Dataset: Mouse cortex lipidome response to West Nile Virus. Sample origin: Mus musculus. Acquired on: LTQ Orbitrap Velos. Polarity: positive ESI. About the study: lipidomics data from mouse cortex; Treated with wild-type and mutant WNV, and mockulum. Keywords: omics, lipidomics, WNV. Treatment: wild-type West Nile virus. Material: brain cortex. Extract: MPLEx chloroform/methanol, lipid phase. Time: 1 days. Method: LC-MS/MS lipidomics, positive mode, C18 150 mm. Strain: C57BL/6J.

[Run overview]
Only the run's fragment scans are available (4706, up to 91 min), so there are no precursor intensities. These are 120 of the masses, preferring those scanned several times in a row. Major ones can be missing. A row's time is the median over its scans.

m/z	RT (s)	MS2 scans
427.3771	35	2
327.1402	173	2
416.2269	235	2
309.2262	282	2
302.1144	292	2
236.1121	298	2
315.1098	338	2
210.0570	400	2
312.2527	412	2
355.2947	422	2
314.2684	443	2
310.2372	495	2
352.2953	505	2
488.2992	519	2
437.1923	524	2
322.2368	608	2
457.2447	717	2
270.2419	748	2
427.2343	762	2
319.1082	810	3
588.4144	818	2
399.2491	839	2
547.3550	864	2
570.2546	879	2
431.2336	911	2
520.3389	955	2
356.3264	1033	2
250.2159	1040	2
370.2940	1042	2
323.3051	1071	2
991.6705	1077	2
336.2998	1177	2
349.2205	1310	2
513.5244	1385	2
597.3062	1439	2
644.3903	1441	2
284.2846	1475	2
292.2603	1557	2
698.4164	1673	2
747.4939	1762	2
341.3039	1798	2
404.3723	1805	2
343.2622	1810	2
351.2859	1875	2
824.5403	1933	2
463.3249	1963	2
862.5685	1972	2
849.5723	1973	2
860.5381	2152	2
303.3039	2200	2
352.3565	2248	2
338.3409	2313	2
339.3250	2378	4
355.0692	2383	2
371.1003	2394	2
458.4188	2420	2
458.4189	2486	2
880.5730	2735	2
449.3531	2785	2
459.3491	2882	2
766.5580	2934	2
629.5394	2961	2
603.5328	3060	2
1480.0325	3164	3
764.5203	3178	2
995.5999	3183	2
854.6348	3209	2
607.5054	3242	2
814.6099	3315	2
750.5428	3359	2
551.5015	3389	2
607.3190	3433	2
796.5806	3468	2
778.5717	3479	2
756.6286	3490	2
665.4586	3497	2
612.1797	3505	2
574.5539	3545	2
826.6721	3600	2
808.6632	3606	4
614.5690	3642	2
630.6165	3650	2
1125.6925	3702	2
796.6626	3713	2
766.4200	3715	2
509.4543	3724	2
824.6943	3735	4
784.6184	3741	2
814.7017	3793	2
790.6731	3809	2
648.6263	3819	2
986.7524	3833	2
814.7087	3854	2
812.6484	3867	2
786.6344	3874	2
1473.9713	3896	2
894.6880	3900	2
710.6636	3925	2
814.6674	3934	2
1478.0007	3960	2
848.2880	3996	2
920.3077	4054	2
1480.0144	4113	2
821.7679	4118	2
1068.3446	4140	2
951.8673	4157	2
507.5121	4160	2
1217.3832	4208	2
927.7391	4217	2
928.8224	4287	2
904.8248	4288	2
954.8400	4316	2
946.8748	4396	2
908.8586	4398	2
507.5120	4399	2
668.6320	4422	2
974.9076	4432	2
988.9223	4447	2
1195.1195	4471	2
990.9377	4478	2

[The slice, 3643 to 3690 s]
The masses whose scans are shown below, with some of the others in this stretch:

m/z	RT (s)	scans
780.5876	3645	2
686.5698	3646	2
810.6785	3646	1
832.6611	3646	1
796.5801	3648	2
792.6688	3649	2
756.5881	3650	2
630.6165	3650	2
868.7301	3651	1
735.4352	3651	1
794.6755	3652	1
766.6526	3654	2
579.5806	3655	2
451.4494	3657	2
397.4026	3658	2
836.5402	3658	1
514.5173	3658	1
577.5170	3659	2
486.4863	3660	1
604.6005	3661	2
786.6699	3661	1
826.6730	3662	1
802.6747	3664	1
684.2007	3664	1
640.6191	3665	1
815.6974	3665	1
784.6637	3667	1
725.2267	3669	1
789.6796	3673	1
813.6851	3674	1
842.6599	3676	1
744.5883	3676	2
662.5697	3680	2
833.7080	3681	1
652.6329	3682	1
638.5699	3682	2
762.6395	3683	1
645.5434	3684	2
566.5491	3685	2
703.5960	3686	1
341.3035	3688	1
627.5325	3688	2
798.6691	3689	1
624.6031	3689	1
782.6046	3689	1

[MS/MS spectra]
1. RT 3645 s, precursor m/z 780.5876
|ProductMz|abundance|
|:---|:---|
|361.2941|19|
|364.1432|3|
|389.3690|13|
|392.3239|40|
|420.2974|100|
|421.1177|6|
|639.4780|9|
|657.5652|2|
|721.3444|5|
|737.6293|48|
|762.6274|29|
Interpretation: Ion formula probably C45H83NO7P+.

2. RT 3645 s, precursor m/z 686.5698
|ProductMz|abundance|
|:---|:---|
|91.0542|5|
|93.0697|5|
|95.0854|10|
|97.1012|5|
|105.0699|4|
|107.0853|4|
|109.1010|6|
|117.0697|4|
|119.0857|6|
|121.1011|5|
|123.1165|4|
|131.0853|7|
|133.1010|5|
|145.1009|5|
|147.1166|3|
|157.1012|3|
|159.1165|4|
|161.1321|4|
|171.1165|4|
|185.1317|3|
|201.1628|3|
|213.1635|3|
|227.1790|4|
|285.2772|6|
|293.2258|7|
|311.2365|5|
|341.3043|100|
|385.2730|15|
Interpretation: [M+NH4]+ of DG 18:0_22:6, C43H72O5 (rule-based lipid annotation).
Peak formulas, by exact mass: 91.0542: C7H7+; 93.0697: C7H9+; 95.0854: C7H11+; 97.1012: C7H13+; 109.1010: C8H13+; 119.0857: C9H11+; 121.1011: C9H13+; 123.1165: C9H15+; 131.0853: C10H11+; 133.1010: C10H13+; 145.1009: C11H13+; 159.1165: C12H15+; 171.1165: C13H15+; 293.2258: C22H29+; 311.2365: C22H31O+; 341.3043: C21H41O3+; 385.2730: C25H37O3+

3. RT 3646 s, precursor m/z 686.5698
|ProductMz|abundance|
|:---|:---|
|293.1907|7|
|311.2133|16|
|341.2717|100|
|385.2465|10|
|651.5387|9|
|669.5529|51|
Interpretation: Ion formula probably C43H76NO5+. This scan alone may not settle the call. Estimated probability 0.73.
Peak formulas, by exact mass: 293.1907: C21H25O+; 341.2717: C23H35NO+•

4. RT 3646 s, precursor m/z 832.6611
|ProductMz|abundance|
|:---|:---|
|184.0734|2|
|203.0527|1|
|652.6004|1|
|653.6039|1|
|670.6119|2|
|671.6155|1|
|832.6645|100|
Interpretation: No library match. No formula scored well. Losses from the precursor: C6H10O5 to 670.6119, C6H12O6 to 652.6004.

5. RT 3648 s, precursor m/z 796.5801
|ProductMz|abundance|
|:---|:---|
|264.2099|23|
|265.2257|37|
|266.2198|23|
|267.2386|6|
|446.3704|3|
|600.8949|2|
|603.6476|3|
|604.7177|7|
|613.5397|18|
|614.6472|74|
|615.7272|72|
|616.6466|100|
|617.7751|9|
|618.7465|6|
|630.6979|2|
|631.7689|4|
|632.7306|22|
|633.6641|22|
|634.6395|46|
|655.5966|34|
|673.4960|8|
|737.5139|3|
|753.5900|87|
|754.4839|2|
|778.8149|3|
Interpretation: Ion formula probably C43H84NNaO8P+. This scan alone may not settle the call. Some main peaks are unassigned, so the spectrum may be mixed.

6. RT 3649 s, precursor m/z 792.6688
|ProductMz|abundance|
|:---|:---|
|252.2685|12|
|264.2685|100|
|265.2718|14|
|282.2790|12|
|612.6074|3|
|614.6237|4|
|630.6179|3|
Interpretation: A weak lead: HexCer 42:2;O2, C48H91NO8, [M+H-H2O]+. Estimated probability 0.70.
Peak formulas, by exact mass: 252.2685: C17H34N+; 264.2685: C18H34N+; 282.2790: C18H36NO+

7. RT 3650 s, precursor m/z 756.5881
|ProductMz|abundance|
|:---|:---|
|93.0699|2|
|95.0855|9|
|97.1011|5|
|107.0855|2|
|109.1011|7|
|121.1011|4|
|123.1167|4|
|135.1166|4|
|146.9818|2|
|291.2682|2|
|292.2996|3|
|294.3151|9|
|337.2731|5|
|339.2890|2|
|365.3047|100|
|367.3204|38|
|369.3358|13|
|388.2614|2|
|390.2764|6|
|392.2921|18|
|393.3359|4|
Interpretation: The ion is C43H83NO7P+. Estimated probability 1.00. Likely class: Glycerophospholipids.
Peak formulas, by exact mass: 95.0855: C7H11+; 97.1011: C7H13+; 109.1011: C8H13+; 121.1011: C9H13+; 294.3151: C20H40N+; 337.2731: C21H37O3+; 365.3047: C23H41O3+; 367.3204: C23H43O3+; 369.3358: C23H45O3+; 390.2764: C20H41NO4P+; 392.2921: C20H43NO4P+

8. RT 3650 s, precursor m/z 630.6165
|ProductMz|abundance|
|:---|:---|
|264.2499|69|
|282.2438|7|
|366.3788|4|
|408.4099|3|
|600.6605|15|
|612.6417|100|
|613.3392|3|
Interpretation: The ion is C42H80NO2+. This scan alone may not settle the call. Some main peaks are unassigned, so the spectrum may be mixed.

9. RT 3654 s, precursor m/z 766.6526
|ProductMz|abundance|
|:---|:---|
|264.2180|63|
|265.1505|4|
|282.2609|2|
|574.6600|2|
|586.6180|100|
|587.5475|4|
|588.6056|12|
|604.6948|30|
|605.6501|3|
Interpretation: The ion is C46H88NO7+. This scan alone may not settle the call.

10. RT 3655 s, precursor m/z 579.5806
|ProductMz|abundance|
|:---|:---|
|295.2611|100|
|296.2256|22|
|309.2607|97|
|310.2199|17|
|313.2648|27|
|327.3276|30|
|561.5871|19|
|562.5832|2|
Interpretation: The ion is C37H75N2O2+. This scan alone may not settle the call.

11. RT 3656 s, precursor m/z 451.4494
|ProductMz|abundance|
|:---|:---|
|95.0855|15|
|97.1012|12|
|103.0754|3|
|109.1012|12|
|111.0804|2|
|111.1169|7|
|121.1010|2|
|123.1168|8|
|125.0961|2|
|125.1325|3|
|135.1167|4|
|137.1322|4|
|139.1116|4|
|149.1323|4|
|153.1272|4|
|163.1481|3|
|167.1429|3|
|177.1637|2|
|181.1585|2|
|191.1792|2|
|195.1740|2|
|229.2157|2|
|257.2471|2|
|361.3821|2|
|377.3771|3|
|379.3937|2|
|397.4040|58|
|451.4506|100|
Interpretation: Ion formula probably C30H59O2+. This ion alone may not settle the call. Estimated probability 0.52.
Peak formulas, by exact mass: 95.0855: C7H11+; 97.1012: C7H13+; 103.0754: C5H11O2+; 109.1012: C8H13+; 111.1169: C8H15+; 123.1168: C9H15+; 125.1325: C9H17+; 135.1167: C10H15+; 137.1322: C10H17+; 139.1116: C9H15O+; 149.1323: C11H17+; 153.1272: C10H17O+; 163.1481: C12H19+; 167.1429: C11H19O+; 177.1637: C13H21+; 377.3771: C26H49O+; 397.4040: C26H53O2+; 451.4506: C30H59O2+ precursor

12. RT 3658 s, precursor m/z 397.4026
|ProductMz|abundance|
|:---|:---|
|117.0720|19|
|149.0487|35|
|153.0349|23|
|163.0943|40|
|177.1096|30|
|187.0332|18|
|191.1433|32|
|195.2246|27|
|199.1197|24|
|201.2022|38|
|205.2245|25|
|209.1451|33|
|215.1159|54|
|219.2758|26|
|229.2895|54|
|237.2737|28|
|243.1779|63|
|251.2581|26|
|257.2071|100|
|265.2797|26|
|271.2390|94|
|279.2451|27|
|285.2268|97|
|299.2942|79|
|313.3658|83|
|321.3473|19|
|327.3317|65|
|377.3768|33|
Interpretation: Ion formula probably C26H53O2+. Some main peaks are unassigned, so the spectrum may be mixed.

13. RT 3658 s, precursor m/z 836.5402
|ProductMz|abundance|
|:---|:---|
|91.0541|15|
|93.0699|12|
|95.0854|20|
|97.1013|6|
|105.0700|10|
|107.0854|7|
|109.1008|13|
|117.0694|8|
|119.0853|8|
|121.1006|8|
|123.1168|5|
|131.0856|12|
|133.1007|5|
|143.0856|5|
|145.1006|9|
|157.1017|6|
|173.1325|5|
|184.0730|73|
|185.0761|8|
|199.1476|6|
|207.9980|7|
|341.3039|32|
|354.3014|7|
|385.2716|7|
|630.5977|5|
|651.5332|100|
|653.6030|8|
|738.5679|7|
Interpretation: [M+H]+ of PS 40:6, C46H78NO10P (rule-based lipid annotation).
Peak formulas, by exact mass: 91.0541: C7H7+; 93.0699: C7H9+; 95.0854: C7H11+; 97.1013: C7H13+; 105.0700: C8H9+; 107.0854: C8H11+; 109.1008: C8H13+; 117.0694: C9H9+; 119.0853: C9H11+; 121.1006: C9H13+; 123.1168: C9H15+; 131.0856: C10H11+; 133.1007: C10H13+; 143.0856: C11H11+; 145.1006: C11H13+; 157.1017: C12H13+; 173.1325: C13H17+; 199.1476: C15H19+; 341.3039: C21H41O3+; 354.3014: C21H40NO3+; 385.2716: C18H42O6P+; 738.5679: C46H76NO6+

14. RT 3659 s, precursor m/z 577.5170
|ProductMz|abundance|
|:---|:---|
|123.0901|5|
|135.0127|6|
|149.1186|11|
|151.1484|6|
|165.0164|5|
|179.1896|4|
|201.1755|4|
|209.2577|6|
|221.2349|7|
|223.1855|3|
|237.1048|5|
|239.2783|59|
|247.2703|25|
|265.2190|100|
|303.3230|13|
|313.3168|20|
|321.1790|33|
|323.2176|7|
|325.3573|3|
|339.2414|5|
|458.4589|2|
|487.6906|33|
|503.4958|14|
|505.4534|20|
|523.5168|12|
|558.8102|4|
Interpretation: Ion formula probably C37H69O4+. This scan alone may not settle the call.

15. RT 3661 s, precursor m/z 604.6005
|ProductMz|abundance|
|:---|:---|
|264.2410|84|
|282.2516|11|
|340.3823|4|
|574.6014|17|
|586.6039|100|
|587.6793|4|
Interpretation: The ion is C40H78NO2+. This scan alone may not settle the call. Some main peaks are unassigned, so the spectrum may be mixed.

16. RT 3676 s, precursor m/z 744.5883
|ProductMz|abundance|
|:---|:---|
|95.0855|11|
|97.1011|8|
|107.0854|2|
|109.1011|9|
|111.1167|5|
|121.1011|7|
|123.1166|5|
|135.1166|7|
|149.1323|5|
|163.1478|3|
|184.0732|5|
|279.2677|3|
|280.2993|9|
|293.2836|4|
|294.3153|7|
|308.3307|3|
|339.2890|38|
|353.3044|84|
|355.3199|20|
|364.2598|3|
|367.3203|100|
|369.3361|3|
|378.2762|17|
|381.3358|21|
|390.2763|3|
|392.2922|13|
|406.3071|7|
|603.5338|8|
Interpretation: Ion C42H83NO7P+, likely [M+H]+ of C42H82NO7P; structure open. Estimated probability 0.98. Likely class: Glycerophospholipids.
Peak formulas, by exact mass: 95.0855: C7H11+; 97.1011: C7H13+; 109.1011: C8H13+; 111.1167: C8H15+; 121.1011: C9H13+; 123.1166: C9H15+; 135.1166: C10H15+; 149.1323: C11H17+; 184.0732: C5H15NO4P+; 280.2993: C19H38N+; 294.3153: C20H40N+; 339.2890: C21H39O3+; 353.3044: C22H41O3+; 355.3199: C22H43O3+; 367.3203: C23H43O3+; 378.2762: C19H41NO4P+; 381.3358: C24H45O3+; 392.2922: C20H43NO4P+; 406.3071: C21H45NO4P+; 603.5338: C39H71O4+

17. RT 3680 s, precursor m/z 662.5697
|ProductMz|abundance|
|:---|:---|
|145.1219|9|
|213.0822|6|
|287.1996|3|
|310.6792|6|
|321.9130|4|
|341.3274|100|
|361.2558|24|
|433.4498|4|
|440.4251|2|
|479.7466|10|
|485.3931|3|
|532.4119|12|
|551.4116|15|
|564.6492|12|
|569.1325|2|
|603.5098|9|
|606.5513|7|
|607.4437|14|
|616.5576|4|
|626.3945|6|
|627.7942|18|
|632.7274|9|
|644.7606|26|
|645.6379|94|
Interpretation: The ion is C41H76NO5+. This scan alone may not settle the call.

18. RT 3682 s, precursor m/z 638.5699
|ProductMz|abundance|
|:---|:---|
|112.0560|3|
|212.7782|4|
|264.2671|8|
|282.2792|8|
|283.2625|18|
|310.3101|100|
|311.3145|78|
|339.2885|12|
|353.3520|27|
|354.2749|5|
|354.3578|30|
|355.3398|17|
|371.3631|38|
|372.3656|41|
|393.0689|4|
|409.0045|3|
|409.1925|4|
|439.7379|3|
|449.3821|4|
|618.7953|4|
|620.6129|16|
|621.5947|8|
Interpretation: Ion formula probably C39H76NO5+.

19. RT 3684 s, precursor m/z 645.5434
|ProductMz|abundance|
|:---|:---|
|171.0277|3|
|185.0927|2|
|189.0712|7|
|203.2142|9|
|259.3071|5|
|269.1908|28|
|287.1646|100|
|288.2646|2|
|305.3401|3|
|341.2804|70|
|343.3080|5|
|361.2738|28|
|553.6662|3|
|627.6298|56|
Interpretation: Ion formula probably C41H73O5+. Estimated probability 0.79.
Peak formulas, by exact mass: 269.1908: C19H25O+; 287.1646: C18H23O3+; 361.2738: C23H37O3+

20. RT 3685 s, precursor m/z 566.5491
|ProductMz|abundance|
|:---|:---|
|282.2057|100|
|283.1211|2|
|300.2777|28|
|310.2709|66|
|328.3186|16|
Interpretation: Ion formula probably C36H72NO3+.

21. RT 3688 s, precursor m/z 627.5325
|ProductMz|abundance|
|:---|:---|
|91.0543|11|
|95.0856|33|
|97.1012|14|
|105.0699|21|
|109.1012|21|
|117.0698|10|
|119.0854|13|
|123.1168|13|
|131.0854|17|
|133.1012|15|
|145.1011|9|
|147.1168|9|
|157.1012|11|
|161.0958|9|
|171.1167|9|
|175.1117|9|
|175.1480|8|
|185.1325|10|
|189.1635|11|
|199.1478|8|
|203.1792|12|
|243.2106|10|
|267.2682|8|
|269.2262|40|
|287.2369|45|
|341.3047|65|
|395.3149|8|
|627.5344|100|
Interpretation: Ion C41H71O4+, likely [M+H-H2O]+ of C41H72O5; structure open. Estimated probability 0.93. Likely class: Glycerolipids.
Peak formulas, by exact mass: 91.0543: C7H7+; 95.0856: C7H11+; 97.1012: C7H13+; 105.0699: C8H9+; 109.1012: C8H13+; 117.0698: C9H9+; 119.0854: C9H11+; 123.1168: C9H15+; 131.0854: C10H11+; 133.1012: C10H13+; 145.1011: C11H13+; 147.1168: C11H15+; 157.1012: C12H13+; 161.0958: C11H13O+; 171.1167: C13H15+; 175.1117: C12H15O+; 175.1480: C13H19+; 185.1325: C14H17+; 189.1635: C14H21+; 199.1478: C15H19+; 203.1792: C15H23+; 243.2106: C18H27+; 267.2682: C18H35O+; 269.2262: C20H29+; 287.2369: C20H31O+; 341.3047: C21H41O3+; 395.3149: C24H43O4+; 627.5344: C41H71O4+ precursor

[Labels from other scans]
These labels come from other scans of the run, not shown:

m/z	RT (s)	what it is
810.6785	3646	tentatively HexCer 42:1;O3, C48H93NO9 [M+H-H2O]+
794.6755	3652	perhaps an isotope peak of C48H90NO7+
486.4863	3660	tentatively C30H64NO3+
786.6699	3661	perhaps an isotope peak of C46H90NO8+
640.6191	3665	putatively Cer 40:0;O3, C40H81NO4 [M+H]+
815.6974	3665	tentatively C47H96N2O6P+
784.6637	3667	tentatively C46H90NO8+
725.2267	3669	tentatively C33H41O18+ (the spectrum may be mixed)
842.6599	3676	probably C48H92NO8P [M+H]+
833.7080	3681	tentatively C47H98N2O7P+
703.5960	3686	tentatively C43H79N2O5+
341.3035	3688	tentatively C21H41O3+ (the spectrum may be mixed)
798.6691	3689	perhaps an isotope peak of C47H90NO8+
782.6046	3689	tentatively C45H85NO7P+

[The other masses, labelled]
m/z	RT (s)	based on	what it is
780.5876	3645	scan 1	tentatively C45H83NO7P+
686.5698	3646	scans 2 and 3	DG 18:0_22:6, C43H72O5 [M+NH4]+
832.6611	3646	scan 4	unassigned
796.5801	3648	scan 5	tentatively C43H84NNaO8P+ (the spectrum may be mixed)
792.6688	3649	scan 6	tentatively HexCer 42:2;O2, C48H91NO8 [M+H-H2O]+
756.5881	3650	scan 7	C43H83NO7P+
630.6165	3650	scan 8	probably C42H80NO2+ (the spectrum may be mixed)
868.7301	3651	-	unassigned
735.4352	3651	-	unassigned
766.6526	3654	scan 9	probably C46H88NO7+
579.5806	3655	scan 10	probably C37H75N2O2+
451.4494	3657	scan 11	tentatively C30H59O2+
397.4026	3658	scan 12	tentatively C26H53O2+ (the spectrum may be mixed)
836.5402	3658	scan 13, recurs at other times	PS 40:6, C46H78NO10P [M+H]+ (perhaps background, or a peak's tail)
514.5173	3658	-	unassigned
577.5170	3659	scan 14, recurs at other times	tentatively C37H69O4+ (perhaps background, or a peak's tail)
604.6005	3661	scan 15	probably C40H78NO2+ (the spectrum may be mixed)
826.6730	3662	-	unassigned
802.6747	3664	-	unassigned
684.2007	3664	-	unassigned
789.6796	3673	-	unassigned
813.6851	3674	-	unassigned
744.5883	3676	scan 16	probably C42H82NO7P [M+H]+
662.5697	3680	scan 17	probably C41H76NO5+
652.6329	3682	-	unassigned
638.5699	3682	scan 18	tentatively C39H76NO5+
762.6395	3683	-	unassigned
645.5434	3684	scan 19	tentatively C41H73O5+
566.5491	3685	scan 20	tentatively C36H72NO3+
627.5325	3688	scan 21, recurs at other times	probably C41H72O5 [M+H-H2O]+ (perhaps background, or a peak's tail)
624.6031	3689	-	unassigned